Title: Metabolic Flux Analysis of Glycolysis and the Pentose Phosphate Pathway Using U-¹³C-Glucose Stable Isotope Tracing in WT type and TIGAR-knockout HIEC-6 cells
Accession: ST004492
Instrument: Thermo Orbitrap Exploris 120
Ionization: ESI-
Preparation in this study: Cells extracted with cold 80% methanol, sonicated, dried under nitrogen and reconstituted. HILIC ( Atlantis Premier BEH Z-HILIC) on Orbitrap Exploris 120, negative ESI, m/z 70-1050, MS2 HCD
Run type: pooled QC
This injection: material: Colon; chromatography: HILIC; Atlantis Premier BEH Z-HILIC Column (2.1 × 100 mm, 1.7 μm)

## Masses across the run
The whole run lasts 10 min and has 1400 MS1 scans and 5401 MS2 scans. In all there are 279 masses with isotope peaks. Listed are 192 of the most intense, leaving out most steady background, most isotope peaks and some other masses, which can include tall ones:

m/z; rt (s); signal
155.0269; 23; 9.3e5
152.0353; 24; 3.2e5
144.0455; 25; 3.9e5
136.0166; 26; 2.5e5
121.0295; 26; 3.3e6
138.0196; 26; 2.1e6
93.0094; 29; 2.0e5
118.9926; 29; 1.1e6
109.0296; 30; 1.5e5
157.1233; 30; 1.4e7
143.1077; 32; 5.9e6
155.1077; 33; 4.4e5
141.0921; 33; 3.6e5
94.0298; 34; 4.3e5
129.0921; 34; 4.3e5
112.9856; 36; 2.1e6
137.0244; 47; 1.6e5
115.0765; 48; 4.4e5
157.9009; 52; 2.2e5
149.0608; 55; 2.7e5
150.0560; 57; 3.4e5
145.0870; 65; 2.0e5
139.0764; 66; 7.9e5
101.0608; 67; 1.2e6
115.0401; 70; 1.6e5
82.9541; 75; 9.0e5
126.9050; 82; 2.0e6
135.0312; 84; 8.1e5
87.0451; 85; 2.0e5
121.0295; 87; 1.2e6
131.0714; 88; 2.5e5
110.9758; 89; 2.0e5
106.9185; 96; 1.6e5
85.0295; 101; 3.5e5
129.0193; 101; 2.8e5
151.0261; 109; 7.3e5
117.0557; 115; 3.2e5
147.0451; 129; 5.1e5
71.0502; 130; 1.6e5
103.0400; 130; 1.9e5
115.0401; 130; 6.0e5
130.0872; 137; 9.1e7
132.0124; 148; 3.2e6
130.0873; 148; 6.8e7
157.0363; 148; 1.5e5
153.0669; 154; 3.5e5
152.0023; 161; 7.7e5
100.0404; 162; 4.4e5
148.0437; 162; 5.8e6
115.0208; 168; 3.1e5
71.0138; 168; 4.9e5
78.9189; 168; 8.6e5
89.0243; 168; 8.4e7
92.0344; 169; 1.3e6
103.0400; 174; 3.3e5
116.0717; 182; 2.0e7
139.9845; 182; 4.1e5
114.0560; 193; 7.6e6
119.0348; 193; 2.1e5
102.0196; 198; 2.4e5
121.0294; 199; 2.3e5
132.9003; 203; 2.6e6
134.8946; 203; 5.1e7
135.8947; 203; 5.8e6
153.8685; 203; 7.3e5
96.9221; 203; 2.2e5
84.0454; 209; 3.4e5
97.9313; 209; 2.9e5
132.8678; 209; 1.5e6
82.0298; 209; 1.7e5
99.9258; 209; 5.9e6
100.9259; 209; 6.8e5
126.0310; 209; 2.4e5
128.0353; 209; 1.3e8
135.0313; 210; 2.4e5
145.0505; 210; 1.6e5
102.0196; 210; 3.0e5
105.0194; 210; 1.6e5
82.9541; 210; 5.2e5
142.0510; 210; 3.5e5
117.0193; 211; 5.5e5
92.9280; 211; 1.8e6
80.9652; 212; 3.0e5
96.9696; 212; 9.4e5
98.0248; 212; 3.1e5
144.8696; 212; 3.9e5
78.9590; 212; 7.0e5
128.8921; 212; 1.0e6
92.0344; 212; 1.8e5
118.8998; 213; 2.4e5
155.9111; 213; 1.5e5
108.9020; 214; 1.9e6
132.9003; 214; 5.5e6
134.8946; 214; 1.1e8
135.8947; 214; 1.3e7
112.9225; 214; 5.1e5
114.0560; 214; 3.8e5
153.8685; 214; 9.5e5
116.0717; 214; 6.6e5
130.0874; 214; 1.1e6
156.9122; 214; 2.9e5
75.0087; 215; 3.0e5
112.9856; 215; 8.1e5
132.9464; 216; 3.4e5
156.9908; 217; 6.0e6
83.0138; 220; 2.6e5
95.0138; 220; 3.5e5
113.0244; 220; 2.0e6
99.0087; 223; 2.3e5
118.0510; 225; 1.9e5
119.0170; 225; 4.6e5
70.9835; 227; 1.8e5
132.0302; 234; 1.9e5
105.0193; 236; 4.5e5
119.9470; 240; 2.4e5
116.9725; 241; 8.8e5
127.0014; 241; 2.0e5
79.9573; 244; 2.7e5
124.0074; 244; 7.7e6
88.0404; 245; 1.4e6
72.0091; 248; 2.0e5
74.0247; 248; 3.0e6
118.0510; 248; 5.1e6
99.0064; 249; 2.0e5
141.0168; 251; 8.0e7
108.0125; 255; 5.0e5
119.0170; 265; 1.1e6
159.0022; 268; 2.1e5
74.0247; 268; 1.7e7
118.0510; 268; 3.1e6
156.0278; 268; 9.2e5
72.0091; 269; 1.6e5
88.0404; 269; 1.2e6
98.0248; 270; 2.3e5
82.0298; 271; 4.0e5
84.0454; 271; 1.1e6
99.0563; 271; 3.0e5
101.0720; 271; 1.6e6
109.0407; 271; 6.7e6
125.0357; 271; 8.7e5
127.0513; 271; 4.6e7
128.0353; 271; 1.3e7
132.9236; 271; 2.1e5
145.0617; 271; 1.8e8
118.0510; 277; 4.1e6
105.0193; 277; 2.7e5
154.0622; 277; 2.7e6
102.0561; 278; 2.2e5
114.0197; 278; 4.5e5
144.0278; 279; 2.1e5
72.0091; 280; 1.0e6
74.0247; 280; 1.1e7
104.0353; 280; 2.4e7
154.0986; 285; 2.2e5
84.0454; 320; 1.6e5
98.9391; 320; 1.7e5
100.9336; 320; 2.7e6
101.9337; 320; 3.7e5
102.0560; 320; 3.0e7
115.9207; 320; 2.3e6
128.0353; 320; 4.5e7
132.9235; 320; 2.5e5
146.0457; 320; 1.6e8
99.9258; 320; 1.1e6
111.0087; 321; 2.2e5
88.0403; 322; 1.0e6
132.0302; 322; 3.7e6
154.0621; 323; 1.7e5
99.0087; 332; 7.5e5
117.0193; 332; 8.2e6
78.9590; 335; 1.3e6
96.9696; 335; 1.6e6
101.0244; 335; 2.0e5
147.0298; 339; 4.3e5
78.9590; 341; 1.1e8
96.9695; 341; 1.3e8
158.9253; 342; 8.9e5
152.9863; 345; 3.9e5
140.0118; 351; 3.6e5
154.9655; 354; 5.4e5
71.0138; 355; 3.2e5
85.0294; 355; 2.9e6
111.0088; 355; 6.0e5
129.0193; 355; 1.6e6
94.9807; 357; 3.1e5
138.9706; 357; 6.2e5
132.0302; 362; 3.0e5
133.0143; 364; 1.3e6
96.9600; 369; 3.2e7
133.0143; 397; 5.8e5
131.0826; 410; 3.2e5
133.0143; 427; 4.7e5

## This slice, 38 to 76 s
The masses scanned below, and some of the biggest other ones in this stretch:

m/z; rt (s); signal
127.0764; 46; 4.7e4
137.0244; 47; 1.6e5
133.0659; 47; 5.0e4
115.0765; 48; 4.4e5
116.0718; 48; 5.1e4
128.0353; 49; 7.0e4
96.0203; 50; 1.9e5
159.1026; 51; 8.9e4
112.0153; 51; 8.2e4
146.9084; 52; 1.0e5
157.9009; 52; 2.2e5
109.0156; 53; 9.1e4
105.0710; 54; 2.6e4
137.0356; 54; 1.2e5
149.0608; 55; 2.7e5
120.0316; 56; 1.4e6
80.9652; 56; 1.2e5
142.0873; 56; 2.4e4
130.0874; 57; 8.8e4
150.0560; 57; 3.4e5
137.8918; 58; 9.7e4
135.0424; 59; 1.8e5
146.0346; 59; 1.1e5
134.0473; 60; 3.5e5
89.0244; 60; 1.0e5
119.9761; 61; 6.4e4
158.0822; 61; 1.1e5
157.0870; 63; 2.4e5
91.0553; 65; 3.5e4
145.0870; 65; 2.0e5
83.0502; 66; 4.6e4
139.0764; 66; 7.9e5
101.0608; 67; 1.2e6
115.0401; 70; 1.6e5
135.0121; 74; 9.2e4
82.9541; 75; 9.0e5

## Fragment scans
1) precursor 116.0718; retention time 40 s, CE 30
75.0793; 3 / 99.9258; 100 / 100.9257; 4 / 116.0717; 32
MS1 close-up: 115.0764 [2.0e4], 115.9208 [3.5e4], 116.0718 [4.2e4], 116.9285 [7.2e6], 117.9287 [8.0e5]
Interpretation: Best ion formula, uncertain: C5H10NO2-. The spectrum may be mixed.

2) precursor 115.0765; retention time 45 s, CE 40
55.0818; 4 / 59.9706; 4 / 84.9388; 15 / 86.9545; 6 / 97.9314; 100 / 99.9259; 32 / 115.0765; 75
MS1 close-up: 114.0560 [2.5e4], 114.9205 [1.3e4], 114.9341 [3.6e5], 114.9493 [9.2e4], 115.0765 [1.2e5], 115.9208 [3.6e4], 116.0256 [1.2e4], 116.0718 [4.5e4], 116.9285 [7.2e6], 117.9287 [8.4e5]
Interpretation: Best ion formula, uncertain: C6H11O2-. The spectrum may be mixed.

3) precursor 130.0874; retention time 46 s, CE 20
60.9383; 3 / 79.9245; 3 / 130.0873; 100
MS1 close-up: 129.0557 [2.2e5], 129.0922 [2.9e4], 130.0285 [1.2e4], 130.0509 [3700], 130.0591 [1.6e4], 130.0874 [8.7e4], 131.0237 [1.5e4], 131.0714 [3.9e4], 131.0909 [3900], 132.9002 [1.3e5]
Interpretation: The ion is C6H12NO2-. This scan alone may not settle the call.

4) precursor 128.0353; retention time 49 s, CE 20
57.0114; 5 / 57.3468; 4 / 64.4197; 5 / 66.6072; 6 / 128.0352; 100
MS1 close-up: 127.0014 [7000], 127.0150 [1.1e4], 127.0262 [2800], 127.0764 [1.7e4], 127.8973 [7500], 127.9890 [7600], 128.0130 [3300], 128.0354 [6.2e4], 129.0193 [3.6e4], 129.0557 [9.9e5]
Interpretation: The ion is C5H6NO3-. This scan alone may not settle the call.

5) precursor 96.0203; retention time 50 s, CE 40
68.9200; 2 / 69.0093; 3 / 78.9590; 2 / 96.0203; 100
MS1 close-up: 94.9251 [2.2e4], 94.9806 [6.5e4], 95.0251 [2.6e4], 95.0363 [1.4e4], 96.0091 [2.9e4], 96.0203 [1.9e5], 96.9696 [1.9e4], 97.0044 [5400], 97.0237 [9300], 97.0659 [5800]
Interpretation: Likely formula C3H3N3O ([M-H]-, ion C3H2N3O-).

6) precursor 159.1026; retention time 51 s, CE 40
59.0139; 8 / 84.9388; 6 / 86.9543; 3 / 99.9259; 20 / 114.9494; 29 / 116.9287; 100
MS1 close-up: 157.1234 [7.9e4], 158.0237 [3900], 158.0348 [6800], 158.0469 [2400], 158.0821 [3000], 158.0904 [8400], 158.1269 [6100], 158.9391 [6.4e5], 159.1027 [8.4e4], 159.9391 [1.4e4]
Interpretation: Likely formula C8H16O3 ([M-H]-, ion C8H15O3-). Some main peaks are unassigned, so the spectrum may be mixed. The spectrum may be mixed.

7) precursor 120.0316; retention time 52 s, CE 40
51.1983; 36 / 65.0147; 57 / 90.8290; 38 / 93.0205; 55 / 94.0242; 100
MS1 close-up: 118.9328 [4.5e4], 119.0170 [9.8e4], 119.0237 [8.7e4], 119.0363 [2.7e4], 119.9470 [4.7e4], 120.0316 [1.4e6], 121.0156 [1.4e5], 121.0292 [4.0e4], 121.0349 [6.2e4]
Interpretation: Likely formula C4H3N5 ([M-H]-, ion C4H2N5-). Some main peaks are unassigned, so the spectrum may be mixed.

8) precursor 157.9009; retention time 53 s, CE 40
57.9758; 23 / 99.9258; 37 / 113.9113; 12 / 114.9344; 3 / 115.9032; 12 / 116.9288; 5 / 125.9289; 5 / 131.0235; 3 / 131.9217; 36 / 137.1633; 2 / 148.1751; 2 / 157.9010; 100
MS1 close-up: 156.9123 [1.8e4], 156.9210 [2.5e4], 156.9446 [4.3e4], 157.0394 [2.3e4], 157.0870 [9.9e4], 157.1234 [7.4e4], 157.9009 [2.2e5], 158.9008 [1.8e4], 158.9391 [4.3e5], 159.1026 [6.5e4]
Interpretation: Likely inorganic or metal-containing ion.

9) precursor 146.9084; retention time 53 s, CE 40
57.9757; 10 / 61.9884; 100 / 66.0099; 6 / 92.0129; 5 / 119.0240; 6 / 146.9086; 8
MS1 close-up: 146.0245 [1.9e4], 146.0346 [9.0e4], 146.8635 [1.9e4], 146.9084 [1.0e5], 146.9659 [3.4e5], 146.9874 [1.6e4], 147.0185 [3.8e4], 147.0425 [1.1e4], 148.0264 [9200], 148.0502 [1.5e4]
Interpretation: Likely inorganic or metal-containing ion. The spectrum may be mixed.

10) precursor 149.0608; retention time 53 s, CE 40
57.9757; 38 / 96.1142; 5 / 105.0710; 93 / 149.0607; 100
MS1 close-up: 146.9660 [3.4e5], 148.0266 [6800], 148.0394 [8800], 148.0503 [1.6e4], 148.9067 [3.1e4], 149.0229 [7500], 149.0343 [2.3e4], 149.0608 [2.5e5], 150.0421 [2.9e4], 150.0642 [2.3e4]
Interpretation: Likely formula C9H10O2 ([M-H]-, ion C9H9O2-).
Peak formulas, by exact mass:
  149.0607: precursor
  105.0710: C8H9-

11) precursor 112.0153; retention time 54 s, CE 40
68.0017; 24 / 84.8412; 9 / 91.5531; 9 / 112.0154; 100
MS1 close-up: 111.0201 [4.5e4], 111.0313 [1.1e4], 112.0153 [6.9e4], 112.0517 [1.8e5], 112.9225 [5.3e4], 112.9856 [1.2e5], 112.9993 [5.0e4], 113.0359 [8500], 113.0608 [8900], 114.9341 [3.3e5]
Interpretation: Likely formula C3H3N3O2 ([M-H]-, ion C3H2N3O2-). This scan alone may not settle the call. The spectrum may be mixed.
Peak formulas, by exact mass:
  112.0154: precursor
  68.0017: C2N2O-•
Chance of each structure for C3H3N3O2 [M-H]-:
  Nitroimidazole, O=[N+]([O-])c1ncc[nH]1 28%
  something else 72%

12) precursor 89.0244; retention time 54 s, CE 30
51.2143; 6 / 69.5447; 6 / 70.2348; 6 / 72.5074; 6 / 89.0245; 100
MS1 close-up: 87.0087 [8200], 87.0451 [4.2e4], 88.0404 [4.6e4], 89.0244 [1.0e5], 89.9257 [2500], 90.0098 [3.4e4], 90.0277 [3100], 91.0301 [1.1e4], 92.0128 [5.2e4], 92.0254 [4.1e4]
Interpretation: Best ion formula, uncertain: C3H5O3-. This scan alone may not settle the call.

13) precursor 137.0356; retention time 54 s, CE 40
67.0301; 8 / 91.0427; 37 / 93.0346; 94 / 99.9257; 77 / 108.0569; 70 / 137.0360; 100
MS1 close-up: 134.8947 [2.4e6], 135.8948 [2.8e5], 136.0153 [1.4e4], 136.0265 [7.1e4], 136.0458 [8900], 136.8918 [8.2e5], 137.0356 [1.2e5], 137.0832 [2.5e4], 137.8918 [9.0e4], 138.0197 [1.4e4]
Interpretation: Likely formula C6H6N2O2 ([M-H]-, ion C6H5N2O2-). The spectrum may be mixed.

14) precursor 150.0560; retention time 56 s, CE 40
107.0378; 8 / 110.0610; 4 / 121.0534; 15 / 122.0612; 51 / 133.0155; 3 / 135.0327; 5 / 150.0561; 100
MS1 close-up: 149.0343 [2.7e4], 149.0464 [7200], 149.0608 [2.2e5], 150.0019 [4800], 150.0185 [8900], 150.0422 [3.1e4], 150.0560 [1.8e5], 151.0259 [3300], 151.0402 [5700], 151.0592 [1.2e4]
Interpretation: Likely formula C8H9NO2 ([M-H]-, ion C8H8NO2-).
Peak formulas, by exact mass:
  150.0561: precursor
  135.0327: C7H5NO2-•
  122.0612: C7H8NO-
  121.0534: C7H7NO-•
  107.0378: C6H5NO-•

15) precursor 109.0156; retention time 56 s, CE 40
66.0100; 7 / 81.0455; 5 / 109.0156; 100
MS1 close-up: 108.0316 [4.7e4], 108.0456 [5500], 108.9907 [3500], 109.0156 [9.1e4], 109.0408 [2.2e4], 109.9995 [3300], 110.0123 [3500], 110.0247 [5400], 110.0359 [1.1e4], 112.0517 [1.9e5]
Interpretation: Likely formula C3H2N4O ([M-H]-, ion C3HN4O-).

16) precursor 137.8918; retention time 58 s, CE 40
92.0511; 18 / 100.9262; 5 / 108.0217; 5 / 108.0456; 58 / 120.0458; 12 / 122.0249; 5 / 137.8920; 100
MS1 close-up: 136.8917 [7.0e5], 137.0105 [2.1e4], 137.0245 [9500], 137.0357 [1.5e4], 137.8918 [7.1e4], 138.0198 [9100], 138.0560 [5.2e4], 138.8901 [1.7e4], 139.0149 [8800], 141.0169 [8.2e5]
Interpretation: No formula scored well. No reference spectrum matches. The spectrum may be mixed.

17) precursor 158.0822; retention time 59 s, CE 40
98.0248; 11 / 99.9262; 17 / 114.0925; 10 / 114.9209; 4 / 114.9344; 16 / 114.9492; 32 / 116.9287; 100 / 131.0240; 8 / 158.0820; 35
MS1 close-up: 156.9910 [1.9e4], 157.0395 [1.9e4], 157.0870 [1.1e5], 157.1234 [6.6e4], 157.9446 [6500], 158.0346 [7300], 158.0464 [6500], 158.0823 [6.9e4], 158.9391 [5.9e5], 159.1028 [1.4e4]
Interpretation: Best ion formula, uncertain: C7H12NO3-. The call may need more than this one scan. Some main peaks are unassigned, so the spectrum may be mixed.

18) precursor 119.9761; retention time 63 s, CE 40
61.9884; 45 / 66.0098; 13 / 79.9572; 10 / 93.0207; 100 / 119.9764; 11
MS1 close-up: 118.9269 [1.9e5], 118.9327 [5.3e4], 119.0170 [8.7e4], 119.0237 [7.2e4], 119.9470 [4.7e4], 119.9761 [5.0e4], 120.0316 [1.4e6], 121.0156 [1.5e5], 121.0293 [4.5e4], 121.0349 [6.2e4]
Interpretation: Best ion formula, uncertain: C2H2NO3S-. The call may need more than this one scan. The spectrum may be mixed.

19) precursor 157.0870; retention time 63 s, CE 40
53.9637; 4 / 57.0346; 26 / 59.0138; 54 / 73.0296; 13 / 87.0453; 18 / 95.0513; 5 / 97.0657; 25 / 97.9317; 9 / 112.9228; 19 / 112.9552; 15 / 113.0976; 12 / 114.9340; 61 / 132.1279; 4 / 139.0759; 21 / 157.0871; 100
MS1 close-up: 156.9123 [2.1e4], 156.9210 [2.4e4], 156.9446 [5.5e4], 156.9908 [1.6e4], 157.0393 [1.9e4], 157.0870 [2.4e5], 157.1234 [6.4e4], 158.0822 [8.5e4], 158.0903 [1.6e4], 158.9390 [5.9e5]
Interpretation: The ion is C8H13O3-.
Peak formulas, by exact mass:
  157.0871: precursor
  139.0759: C8H11O2-
  113.0976: C7H13O-
  97.0657: C6H9O-
  95.0513: C6H7O-
  87.0453: C4H7O2-
  73.0296: C3H5O2-
  59.0138: C2H3O2-
  57.0346: C3H5O-

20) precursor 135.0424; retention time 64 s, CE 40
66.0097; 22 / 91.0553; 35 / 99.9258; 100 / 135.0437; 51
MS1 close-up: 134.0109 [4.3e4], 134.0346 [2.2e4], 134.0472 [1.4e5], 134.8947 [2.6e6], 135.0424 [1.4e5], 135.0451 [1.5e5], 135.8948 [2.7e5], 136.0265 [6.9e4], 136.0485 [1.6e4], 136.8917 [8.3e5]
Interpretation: Best ion formula, uncertain: C4H3N6-. The spectrum may be mixed.

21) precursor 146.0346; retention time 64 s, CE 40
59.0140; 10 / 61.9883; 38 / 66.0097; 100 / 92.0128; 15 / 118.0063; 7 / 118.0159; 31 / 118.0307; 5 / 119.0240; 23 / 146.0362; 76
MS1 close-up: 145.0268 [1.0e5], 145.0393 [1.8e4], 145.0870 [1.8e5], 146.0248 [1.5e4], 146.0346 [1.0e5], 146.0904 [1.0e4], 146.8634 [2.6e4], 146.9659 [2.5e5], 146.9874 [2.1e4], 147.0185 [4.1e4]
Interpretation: Precursor loses HCN to 119.0240. No formula scored well. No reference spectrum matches.

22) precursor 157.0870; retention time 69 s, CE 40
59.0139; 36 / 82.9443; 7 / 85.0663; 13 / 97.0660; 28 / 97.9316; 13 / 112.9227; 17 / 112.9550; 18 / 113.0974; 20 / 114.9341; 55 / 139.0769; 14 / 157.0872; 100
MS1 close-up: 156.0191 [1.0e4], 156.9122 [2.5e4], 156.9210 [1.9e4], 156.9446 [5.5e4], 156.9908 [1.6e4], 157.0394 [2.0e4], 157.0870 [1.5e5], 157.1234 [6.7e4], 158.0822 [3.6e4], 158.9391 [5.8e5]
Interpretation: The ion is C8H13O3-. The spectrum may be mixed.
Peak formulas, by exact mass:
  157.0872: precursor
  139.0769: C8H11O2-
  113.0974: C7H13O-
  97.0660: C6H9O-
  85.0663: C5H9O-
  59.0139: C2H3O2-

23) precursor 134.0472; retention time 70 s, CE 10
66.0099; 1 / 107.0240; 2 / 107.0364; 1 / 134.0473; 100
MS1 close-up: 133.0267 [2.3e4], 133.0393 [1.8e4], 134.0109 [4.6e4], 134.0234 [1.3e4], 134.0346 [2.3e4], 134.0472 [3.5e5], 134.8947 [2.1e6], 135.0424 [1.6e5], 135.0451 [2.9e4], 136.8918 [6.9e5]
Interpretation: The ion is C5H4N5-.
Peak formulas, by exact mass:
  134.0473: precursor
  107.0364: C4H3N4-

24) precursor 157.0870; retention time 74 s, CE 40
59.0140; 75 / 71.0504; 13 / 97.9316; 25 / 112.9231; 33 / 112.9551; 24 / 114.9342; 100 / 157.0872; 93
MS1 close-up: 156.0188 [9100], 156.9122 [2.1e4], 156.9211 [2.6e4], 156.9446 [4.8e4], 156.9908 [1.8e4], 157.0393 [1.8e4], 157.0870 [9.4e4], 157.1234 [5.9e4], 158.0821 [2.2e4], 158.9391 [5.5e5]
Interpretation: The ion is C8H13O3-. The spectrum may be mixed.

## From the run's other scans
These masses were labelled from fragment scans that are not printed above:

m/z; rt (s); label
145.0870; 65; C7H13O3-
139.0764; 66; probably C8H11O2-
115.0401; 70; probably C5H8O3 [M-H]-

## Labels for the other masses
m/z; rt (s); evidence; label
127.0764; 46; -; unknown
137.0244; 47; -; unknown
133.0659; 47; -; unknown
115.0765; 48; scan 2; tentatively C6H11O2- (the spectrum may be mixed)
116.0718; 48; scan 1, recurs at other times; tentatively C5H10NO2- (the spectrum may be mixed) (perhaps background, or a peak's tail)
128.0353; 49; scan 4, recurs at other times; probably C5H6NO3- (perhaps background, or a peak's tail)
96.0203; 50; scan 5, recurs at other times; probably C3H3N3O [M-H]- (perhaps background, or a peak's tail)
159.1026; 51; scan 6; probably C8H16O3 [M-H]- (the spectrum may be mixed)
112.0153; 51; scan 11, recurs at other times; probably C3H3N3O2 [M-H]- (the spectrum may be mixed) (perhaps background, or a peak's tail)
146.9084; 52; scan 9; probably an inorganic or metal-containing ion
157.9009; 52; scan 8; probably an inorganic or metal-containing ion
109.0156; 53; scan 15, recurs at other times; probably C3H2N4O [M-H]- (perhaps background, or a peak's tail)
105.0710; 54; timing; probably an in-source fragment of the molecule that gives 149.0608 (C9H10O2)
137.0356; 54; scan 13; probably C6H6N2O2 [M-H]- (the spectrum may be mixed)
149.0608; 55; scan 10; probably C9H10O2 [M-H]-
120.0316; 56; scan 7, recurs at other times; probably C4H3N5 [M-H]- (the spectrum may be mixed) (perhaps background, or a peak's tail)
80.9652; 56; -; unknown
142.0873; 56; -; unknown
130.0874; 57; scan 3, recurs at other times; probably C6H12NO2- (perhaps background, or a peak's tail)
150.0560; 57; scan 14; probably C8H9NO2 [M-H]-
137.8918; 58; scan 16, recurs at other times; unknown (perhaps background, or a peak's tail)
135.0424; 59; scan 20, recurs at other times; tentatively C4H3N6- (the spectrum may be mixed) (perhaps background, or a peak's tail)
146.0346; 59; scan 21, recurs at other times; unknown (perhaps background, or a peak's tail)
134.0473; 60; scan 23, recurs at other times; C5H4N5- (perhaps background, or a peak's tail)
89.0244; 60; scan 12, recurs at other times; tentatively C3H5O3- (perhaps background, or a peak's tail)
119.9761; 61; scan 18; tentatively C2H2NO3S- (the spectrum may be mixed)
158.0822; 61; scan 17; tentatively C7H12NO3- (the spectrum may be mixed)
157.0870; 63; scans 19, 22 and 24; C8H13O3-
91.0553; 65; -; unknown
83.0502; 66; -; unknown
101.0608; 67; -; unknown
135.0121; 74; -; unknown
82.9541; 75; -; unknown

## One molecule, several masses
- At 55 s, 2 masses probably come from one molecule, C9H10O2: 149.0608 [M-H]- and 105.0710 fragment.